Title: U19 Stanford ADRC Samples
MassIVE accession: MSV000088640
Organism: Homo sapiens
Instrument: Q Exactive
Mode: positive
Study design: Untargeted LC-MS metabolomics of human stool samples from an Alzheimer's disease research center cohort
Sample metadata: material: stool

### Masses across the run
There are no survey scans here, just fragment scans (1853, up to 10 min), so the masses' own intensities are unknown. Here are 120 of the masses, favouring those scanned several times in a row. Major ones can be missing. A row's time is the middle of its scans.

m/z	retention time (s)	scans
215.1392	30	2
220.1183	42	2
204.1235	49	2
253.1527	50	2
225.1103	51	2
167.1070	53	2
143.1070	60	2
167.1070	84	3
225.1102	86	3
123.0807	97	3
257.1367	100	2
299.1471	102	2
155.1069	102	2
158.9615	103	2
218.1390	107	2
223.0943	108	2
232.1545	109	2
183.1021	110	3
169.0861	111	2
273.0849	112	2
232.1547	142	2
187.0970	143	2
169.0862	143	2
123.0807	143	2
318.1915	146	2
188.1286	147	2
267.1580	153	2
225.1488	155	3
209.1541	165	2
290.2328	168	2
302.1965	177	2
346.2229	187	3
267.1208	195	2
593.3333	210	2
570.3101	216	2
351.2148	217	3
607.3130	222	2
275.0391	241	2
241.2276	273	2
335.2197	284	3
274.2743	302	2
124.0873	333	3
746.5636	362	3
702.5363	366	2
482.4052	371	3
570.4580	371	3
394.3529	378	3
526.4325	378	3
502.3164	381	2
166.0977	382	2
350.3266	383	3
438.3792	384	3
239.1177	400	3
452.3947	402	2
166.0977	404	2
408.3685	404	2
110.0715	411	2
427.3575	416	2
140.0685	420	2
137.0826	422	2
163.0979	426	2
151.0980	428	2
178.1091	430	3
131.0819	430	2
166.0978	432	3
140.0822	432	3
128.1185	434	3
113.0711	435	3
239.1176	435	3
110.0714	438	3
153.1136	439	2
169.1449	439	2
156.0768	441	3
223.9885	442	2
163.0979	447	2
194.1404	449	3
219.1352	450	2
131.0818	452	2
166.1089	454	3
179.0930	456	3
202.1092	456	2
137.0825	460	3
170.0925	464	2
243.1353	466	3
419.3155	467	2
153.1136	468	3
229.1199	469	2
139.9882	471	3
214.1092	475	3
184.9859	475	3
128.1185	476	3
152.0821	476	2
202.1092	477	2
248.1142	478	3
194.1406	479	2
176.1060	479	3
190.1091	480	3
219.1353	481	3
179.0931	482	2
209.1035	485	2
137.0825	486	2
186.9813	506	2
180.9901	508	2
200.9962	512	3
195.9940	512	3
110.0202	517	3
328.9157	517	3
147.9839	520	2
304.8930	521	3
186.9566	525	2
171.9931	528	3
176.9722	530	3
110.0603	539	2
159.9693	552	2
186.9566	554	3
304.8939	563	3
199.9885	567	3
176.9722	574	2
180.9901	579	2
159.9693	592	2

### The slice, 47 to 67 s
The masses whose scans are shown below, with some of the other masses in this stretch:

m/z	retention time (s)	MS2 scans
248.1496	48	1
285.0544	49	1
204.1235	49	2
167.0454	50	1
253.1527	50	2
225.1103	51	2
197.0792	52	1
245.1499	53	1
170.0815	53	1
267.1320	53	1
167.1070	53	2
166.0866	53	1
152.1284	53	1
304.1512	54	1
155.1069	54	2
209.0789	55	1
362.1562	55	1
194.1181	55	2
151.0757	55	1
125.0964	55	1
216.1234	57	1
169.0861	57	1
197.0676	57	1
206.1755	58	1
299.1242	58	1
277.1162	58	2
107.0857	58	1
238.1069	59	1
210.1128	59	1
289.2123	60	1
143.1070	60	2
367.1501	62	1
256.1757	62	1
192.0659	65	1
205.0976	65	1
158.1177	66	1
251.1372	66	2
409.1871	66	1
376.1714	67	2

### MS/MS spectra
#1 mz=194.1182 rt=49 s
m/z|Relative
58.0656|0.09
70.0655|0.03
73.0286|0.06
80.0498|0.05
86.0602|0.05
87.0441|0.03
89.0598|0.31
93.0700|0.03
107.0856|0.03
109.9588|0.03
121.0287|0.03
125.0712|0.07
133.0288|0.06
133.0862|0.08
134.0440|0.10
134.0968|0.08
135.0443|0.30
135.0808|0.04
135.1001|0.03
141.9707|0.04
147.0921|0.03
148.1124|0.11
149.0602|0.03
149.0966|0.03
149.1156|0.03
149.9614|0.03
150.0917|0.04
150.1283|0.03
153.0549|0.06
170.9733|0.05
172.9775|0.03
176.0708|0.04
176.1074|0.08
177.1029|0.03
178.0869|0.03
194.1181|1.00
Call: Ion C11H16NO2+, likely [M+H]+ of C11H15NO2; structure open. (p = 0.82).
Peak formulas, by exact mass: m/z 58.0656 C3H8N+ | m/z 70.0655 C4H8N+ | m/z 73.0286 C3H5O2+ | m/z 80.0498 C5H6N+ | m/z 86.0602 C4H8NO+ | m/z 87.0441 C4H7O2+ | m/z 93.0700 C7H9+ | m/z 107.0856 C8H11+ (C3H5NO2 lost) | m/z 121.0287 C7H5O2+ (C4H11N lost) | m/z 134.0968 C9H12N+ (C2H4O2 lost) | m/z 135.0443 C8H7O2+ (C3H9N lost) | m/z 135.0808 C9H11O+ (C2H5NO lost) | m/z 148.1124 C10H14N+ (CH2O2 lost) | m/z 149.0602 C9H9O2+ (C2H7N lost) | m/z 149.0966 C10H13O+ (CH3NO lost) | m/z 150.0917 C9H12NO+ (C2H4O lost) | m/z 150.1283 C10H16N+ (CO2 lost) | m/z 176.1074 C11H14NO+ (H2O lost) | m/z 178.0869 C10H12NO2+ (CH4 lost) | m/z 194.1181 C11H16NO2+ precursor

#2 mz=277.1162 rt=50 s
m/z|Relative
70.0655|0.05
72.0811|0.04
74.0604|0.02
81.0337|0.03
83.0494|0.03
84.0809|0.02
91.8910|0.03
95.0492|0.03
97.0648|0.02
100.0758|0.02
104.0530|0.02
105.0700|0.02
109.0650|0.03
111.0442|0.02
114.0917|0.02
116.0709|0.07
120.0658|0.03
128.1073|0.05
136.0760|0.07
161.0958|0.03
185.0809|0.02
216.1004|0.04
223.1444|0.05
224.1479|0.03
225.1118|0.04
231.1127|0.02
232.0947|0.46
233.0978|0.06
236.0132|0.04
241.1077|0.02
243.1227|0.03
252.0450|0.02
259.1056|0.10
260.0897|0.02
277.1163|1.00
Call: Ion formula probably C12H18N2NaO4+. (p = 0.86).
Peak formulas, by exact mass: m/z 70.0655 C4H8N+ | m/z 72.0811 C4H10N+ | m/z 74.0604 C3H8NO+ | m/z 81.0337 C5H5O+ | m/z 83.0494 C5H7O+ | m/z 84.0809 C5H10N+ | m/z 95.0492 C6H7O+ | m/z 97.0648 C6H9O+ | m/z 100.0758 C5H10NO+ | m/z 105.0700 C8H9+ | m/z 109.0650 C7H9O+ | m/z 111.0442 C6H7O2+ | m/z 114.0917 C6H12NO+ | m/z 116.0709 C5H10NO2+ | m/z 120.0658 C4H10NO3+ | m/z 128.1073 C7H14NO+ | m/z 136.0760 C8H10NO+ | m/z 161.0958 C11H13O+ | m/z 185.0809 C9H13O4+ (C3H5N2Na lost) | m/z 216.1004 C11H15NNaO2+ (CH3NO2 lost) | m/z 225.1118 C12H17O4+ (HN2Na lost) | m/z 232.0947 C11H15NNaO3+ (CH3NO lost) | m/z 259.1056 C12H16N2NaO3+ (H2O lost) | m/z 260.0897 C12H15NNaO4+ (NH3 lost) | m/z 277.1163 C12H18N2NaO4+ precursor

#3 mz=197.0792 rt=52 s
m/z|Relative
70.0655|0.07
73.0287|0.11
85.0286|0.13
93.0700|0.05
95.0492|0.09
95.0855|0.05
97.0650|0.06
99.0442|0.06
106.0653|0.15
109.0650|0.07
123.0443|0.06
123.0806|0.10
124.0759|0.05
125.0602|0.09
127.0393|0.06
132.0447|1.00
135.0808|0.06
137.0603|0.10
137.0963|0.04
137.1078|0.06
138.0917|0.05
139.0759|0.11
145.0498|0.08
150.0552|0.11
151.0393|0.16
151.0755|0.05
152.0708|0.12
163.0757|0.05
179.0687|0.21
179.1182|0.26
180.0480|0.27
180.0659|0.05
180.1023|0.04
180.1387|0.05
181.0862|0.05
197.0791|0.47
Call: Ion formula probably C8H14NaO4+. This scan alone may not settle the call. Much of the strong signal is not assigned to this ion.

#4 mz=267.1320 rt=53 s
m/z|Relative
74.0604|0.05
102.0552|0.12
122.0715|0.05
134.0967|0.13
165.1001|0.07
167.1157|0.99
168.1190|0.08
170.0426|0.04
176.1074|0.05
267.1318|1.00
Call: Ion formula probably C11H20N2NaO4+. (p = 0.83). Likely class: Carboxylic acids and derivatives.
Peak formulas, by exact mass: m/z 74.0604 C3H8NO+ | m/z 102.0552 C4H8NO2+ | m/z 134.0967 C9H12N+ | m/z 165.1001 C7H14N2NaO+ | m/z 167.1157 C7H16N2NaO+ | m/z 170.0426 C5H9NNaO4+ (C6H11N lost) | m/z 176.1074 C11H14NO+ | m/z 267.1318 C11H20N2NaO4+ precursor

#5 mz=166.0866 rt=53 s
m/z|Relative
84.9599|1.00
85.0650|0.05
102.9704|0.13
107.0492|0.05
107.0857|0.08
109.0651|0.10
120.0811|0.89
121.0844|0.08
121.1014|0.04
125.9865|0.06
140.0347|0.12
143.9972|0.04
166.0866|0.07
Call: Ion C9H12NO2+, likely [M+H]+ of C9H11NO2; structure open. Much of the strong signal is not assigned to this ion.

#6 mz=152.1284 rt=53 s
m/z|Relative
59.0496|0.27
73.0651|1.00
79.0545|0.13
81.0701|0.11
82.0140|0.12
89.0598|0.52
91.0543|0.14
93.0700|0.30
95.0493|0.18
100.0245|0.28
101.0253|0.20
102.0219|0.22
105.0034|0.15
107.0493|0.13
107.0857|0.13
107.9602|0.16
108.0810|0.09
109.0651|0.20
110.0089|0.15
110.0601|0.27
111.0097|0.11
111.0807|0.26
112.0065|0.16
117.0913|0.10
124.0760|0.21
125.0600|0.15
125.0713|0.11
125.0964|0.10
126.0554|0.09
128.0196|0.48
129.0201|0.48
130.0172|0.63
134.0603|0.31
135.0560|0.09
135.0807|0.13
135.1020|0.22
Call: [M+NH4]+ of C6H14O3; best candidate, uncertain: 2-(2-Ethoxyethoxy)ethanol, CCOCCOCCO.

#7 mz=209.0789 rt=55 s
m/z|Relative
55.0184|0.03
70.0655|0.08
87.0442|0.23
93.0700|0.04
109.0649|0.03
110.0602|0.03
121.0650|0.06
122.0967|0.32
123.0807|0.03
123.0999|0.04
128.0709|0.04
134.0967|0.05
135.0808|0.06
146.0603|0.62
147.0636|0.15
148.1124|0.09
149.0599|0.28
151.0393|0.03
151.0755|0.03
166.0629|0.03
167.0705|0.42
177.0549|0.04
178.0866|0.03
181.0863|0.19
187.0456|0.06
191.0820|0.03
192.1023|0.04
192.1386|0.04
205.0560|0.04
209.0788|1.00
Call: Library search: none. No formula scored well. Small ions: 128.0709 C6H10NO2+, 93.0700 C7H9+, 87.0442 C4H7O2+, 70.0655 C4H8N+, 55.0184 C3H3O+.

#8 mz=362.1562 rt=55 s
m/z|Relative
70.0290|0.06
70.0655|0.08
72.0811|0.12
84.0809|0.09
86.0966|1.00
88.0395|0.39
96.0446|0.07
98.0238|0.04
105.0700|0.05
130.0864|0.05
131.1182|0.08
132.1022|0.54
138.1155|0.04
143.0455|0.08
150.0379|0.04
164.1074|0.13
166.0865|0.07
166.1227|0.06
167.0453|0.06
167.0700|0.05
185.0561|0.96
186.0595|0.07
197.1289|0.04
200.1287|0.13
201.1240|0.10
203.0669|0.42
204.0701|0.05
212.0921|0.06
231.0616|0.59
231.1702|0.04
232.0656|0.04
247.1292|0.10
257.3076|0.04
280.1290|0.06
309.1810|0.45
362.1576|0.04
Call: Ion C14H24N3O8+, likely [M+H]+ of C14H23N3O8; structure open. (p = 0.97).
Structure candidates for C14H23N3O8 [M+H]+, most likely first: Asp-Asp-Leu, CC(C)CC(NC(=O)C(CC(=O)O)NC(=O)C(N)CC(=O)O)C(=O)O (0.06) | Asp-Asp-Ile, CCC(C)C(NC(=O)C(CC(=O)O)NC(=O)C(N)CC(=O)O)C(=O)O (0.05) | other (0.89)
Peak formulas, by exact mass: m/z 70.0290 C3H4NO+ | m/z 70.0655 C4H8N+ | m/z 72.0811 C4H10N+ | m/z 84.0809 C5H10N+ | m/z 86.0966 C5H12N+ | m/z 88.0395 C3H6NO2+ | m/z 96.0446 C5H6NO+ | m/z 98.0238 C4H4NO2+ | m/z 105.0700 C8H9+ | m/z 130.0864 C6H12NO2+ | m/z 131.1182 C6H15N2O+ | m/z 132.1022 C6H14NO2+ | m/z 143.0455 C5H7N2O3+ | m/z 164.1074 C10H14NO+ | m/z 166.0865 C9H12NO2+ | m/z 166.1227 C10H16NO+ | m/z 167.0453 C7H7N2O3+ | m/z 167.0700 C9H11O3+ | m/z 185.0561 C7H9N2O4+ | m/z 197.1289 C10H17N2O2+ | m/z 200.1287 C10H18NO3+ | m/z 201.1240 C9H17N2O3+ | m/z 203.0669 C7H11N2O5+ | m/z 212.0921 C10H14NO4+ | m/z 231.0616 C8H11N2O6+ | m/z 231.1702 C11H23N2O3+ | m/z 247.1292 C10H19N2O5+ | m/z 280.1290 C13H18N3O4+ | m/z 362.1576 C14H24N3O8+ precursor

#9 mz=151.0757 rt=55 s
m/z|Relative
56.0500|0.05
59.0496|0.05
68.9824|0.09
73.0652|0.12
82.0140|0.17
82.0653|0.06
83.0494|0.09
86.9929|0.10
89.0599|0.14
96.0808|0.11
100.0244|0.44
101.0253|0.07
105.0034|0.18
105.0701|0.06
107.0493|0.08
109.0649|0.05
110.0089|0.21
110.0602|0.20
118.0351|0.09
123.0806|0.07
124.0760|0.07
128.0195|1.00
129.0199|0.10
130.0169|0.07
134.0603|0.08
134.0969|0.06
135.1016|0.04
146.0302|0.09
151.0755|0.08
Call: Ion C9H11O2+, likely [M+H]+ of C9H10O2; structure open. Much of the strong signal is not assigned to this ion.

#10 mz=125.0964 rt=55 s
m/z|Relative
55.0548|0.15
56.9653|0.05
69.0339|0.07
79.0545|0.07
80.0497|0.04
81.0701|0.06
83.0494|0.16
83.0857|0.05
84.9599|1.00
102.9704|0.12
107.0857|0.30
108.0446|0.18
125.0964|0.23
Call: Ion C8H13O+, likely [M+H]+ of C8H12O; structure open. Much of the strong signal is not assigned to this ion.

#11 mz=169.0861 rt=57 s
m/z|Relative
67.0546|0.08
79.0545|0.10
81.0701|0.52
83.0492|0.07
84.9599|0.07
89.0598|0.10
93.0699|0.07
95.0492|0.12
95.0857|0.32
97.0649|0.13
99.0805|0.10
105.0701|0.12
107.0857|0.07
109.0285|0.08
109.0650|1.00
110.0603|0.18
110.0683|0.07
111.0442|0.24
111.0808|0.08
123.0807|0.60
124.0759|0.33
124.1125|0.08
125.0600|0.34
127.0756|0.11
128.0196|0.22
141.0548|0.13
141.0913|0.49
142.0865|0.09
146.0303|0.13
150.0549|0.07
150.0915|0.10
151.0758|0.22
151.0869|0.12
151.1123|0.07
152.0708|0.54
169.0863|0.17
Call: Ion C9H13O3+, likely [M+H]+ of C9H12O3; structure open. (p = 0.79).
Structure candidates for C9H12O3 [M+H]+, most likely first: 3-methyl-2-(3-oxobutyl)-2H-furan-5-one, CC(=O)CCC1OC(=O)C=C1C (0.08) | 3,5-dimethyl-5-(2-oxopropyl)furan-2-one, CC(=O)CC1(C)C=C(C)C(=O)O1 (0.05) | CC(=O)CCC1=C(C)COC1=O (in silico) (0.04) | other (0.83)
Peak formulas, by exact mass: m/z 67.0546 C5H7+ | m/z 79.0545 C6H7+ (C3H6O3 lost) | m/z 81.0701 C6H9+ (C3H4O3 lost) | m/z 83.0492 C5H7O+ (C4H6O2 lost) | m/z 89.0598 C4H9O2+ (C5H4O lost) | m/z 93.0699 C7H9+ (C2H4O3 lost) | m/z 95.0492 C6H7O+ (C3H6O2 lost) | m/z 95.0857 C7H11+ (C2H2O3 lost) | m/z 97.0649 C6H9O+ (C3H4O2 lost) | m/z 99.0805 C6H11O+ (C3H2O2 lost) | m/z 105.0701 C8H9+ (CH2O2 + H2O lost) | m/z 107.0857 C8H11+ (CH2O3 lost) | m/z 109.0285 C6H5O2+ (C3H8O lost) | m/z 109.0650 C7H9O+ (C2H4O2 lost) | m/z 111.0442 C6H7O2+ (C3H6O lost) | m/z 111.0808 C7H11O+ (C2H2O2 lost) | m/z 123.0807 C8H11O+ (CH2O2 lost) | m/z 125.0600 C7H9O2+ (C2H4O lost) | m/z 127.0756 C7H11O2+ (C2H2O lost) | m/z 141.0548 C7H9O3+ (C2H4 lost) | m/z 141.0913 C8H13O2+ (CO lost) | m/z 151.0758 C9H11O2+ (H2O lost) | m/z 169.0863 C9H13O3+ precursor

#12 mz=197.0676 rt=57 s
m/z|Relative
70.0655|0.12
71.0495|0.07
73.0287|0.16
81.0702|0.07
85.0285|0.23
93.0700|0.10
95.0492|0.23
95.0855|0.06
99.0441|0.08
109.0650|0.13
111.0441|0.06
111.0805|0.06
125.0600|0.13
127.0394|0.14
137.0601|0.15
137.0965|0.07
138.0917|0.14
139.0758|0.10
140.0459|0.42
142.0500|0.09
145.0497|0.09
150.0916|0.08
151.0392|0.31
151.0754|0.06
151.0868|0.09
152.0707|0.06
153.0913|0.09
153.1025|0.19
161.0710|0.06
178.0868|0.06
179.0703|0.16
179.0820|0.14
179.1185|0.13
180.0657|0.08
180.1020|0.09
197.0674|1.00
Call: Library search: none. No formula scored well. Small ions: 152.0707 C8H10NO2+, 145.0497 C6H9O4+, 142.0500 C6H8NO3+, 140.0459 C5H6N3O2+, 139.0758 C8H11O2+, 137.0601 C8H9O2+, 127.0394 C6H7O3+, 125.0600 C7H9O2+, 95.0492 C6H7O+, 93.0700 C7H9+, 81.0702 C6H9+, 73.0287 C3H5O2+, 71.0495 C4H7O+, 70.0655 C4H8N+.

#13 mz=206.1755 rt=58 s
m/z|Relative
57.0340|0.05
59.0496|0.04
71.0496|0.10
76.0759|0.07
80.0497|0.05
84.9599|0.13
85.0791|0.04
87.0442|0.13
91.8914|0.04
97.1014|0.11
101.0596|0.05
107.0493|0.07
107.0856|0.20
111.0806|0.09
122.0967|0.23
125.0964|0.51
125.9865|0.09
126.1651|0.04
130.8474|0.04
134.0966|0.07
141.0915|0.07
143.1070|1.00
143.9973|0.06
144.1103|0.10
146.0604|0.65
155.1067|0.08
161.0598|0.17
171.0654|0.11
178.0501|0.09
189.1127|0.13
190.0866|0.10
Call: Ion formula probably C10H24NO3+. (p = 0.86).
Structure candidates for C10H20O3 [M+NH4]+, most likely first: r-ethyl-3-hydroxyoctanoate, CCCCCC(O)CC(=O)OCC (0.10) | 7-ethoxy-6-hydroxy-2-methylheptan-3-one, CCOCC(O)CCC(=O)C(C)C (0.04) | methyl 7-ethoxyheptanoate, CCOCCCCCCC(=O)OC (0.03) | other (0.83)
Peak formulas, by exact mass: m/z 57.0340 C3H5O+ | m/z 59.0496 C3H7O+ | m/z 71.0496 C4H7O+ | m/z 76.0759 C3H10NO+ | m/z 80.0497 C5H6N+ | m/z 87.0442 C4H7O2+ | m/z 97.1014 C7H13+ | m/z 101.0596 C5H9O2+ | m/z 107.0856 C8H11+ | m/z 111.0806 C7H11O+ | m/z 122.0967 C8H12N+ | m/z 125.0964 C8H13O+ | m/z 143.1070 C8H15O2+

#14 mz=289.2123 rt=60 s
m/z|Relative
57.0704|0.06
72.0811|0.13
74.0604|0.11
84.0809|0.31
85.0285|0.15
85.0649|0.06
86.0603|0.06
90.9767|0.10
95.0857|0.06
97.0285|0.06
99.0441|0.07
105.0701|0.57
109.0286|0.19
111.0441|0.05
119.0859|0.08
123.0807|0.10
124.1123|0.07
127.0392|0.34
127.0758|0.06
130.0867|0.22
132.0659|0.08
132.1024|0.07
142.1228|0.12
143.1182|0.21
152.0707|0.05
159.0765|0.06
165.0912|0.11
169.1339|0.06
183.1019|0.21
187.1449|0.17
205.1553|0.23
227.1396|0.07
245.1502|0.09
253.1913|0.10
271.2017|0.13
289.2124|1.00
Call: Ion formula probably C14H29N2O4+. (p = 0.69).
Peak formulas, by exact mass: m/z 57.0704 C4H9+ | m/z 72.0811 C4H10N+ | m/z 74.0604 C3H8NO+ | m/z 84.0809 C5H10N+ | m/z 85.0285 C4H5O2+ | m/z 85.0649 C5H9O+ | m/z 86.0603 C4H8NO+ | m/z 95.0857 C7H11+ | m/z 97.0285 C5H5O2+ | m/z 99.0441 C5H7O2+ | m/z 105.0701 C8H9+ | m/z 109.0286 C6H5O2+ | m/z 111.0441 C6H7O2+ | m/z 119.0859 C9H11+ | m/z 123.0807 C8H11O+ | m/z 124.1123 C8H14N+ | m/z 127.0392 C6H7O3+ | m/z 127.0758 C7H11O2+ | m/z 130.0867 C6H12NO2+ | m/z 132.0659 C5H10NO3+ | m/z 132.1024 C6H14NO2+ | m/z 142.1228 C8H16NO+ | m/z 143.1182 C7H15N2O+ | m/z 152.0707 C8H10NO2+ | m/z 159.0765 C6H11N2O3+ | m/z 169.1339 C9H17N2O+ | m/z 187.1449 C9H19N2O2+ | m/z 205.1553 C9H21N2O3+ (C5H8O lost) | m/z 227.1396 C11H19N2O3+ | m/z 245.1502 C11H21N2O4+ (C3H8 lost) | m/z 253.1913 C14H25N2O2+ (2 H2O lost) | m/z 271.2017 C14H27N2O3+ (H2O lost) | m/z 289.2124 C14H29N2O4+ precursor

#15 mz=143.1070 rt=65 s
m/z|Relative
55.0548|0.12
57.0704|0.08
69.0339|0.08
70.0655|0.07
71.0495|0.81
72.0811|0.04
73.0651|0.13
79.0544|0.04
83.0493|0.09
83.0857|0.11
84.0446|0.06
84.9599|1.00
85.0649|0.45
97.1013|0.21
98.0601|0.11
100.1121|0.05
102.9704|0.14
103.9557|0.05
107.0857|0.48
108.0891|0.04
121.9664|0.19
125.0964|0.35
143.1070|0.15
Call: Ion C8H15O2+, likely [M+H]+ of C8H14O2; structure open. (p = 0.86).
Peak formulas, by exact mass: m/z 55.0548 C4H7+ (C4H8O2 lost) | m/z 57.0704 C4H9+ (C4H6O2 lost) | m/z 69.0339 C4H5O+ (C4H10O lost) | m/z 71.0495 C4H7O+ (C4H8O lost) | m/z 73.0651 C4H9O+ (C4H6O lost) | m/z 79.0544 C6H7+ | m/z 83.0493 C5H7O+ (C3H8O lost) | m/z 83.0857 C6H11+ (C2H4O2 lost) | m/z 85.0649 C5H9O+ (C3H6O lost) | m/z 97.1013 C7H13+ (CH2O2 lost) | m/z 107.0857 C8H11+ (2 H2O lost) | m/z 125.0964 C8H13O+ (H2O lost) | m/z 143.1070 C8H15O2+ precursor

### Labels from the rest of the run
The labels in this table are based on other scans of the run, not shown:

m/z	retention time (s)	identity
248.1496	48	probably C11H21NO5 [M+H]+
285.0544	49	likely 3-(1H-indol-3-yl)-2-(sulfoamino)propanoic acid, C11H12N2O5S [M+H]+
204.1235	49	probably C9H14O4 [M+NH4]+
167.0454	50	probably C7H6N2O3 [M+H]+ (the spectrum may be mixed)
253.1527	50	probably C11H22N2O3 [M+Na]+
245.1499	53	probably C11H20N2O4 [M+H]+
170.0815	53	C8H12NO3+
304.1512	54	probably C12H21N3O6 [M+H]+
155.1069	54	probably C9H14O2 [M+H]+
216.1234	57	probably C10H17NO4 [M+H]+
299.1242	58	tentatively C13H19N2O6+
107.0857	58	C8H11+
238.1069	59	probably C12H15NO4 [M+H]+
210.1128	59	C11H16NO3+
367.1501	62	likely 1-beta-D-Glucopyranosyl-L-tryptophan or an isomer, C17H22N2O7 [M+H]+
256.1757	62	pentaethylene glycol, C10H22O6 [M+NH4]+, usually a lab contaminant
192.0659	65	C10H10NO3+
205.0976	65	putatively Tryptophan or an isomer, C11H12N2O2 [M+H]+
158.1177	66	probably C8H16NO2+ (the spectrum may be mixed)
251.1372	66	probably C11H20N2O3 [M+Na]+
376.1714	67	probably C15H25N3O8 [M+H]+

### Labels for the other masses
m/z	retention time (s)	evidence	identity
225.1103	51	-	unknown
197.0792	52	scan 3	tentatively C8H14NaO4+ (the spectrum may be mixed)
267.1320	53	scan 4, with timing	probably [M+Na]+ of the molecule that gives 245.1499 (C11H20N2O4)
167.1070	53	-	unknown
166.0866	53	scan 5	probably C9H11NO2 [M+H]+ (the spectrum may be mixed)
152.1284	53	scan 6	tentatively 2-(2-Ethoxyethoxy)ethanol, C6H14O3 [M+NH4]+, usually a lab contaminant
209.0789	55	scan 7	unknown
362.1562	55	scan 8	probably C14H23N3O8 [M+H]+
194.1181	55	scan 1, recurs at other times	probably C11H15NO2 [M+H]+ (perhaps background, or a peak's tail)
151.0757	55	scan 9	probably C9H10O2 [M+H]+ (the spectrum may be mixed)
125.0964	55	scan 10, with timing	probably [M+H-H2O]+ of the molecule that gives 143.1070 (C8H14O2)
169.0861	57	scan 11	probably C9H12O3 [M+H]+
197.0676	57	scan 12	unknown
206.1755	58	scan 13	tentatively C10H24NO3+
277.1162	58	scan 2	tentatively C12H18N2NaO4+
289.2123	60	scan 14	tentatively C14H29N2O4+
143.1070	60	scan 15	probably C8H14O2 [M+H]+
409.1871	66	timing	probably [2M+H]+ of the molecule that gives 205.0976 (putatively Tryptophan or an isomer)

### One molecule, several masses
- At 53 s, 2 masses probably come from one molecule, C11H20N2O4: 245.1499 [M+H]+ and 267.1320 [M+Na]+.
- At 60 s, 2 masses probably come from one molecule, C8H14O2: 143.1070 [M+H]+ and 125.0964 [M+H-H2O]+.
- At 65 s, 2 masses probably come from one molecule, putatively Tryptophan or an isomer (C11H12N2O2): 205.0976 [M+H]+ and 409.1871 [2M+H]+.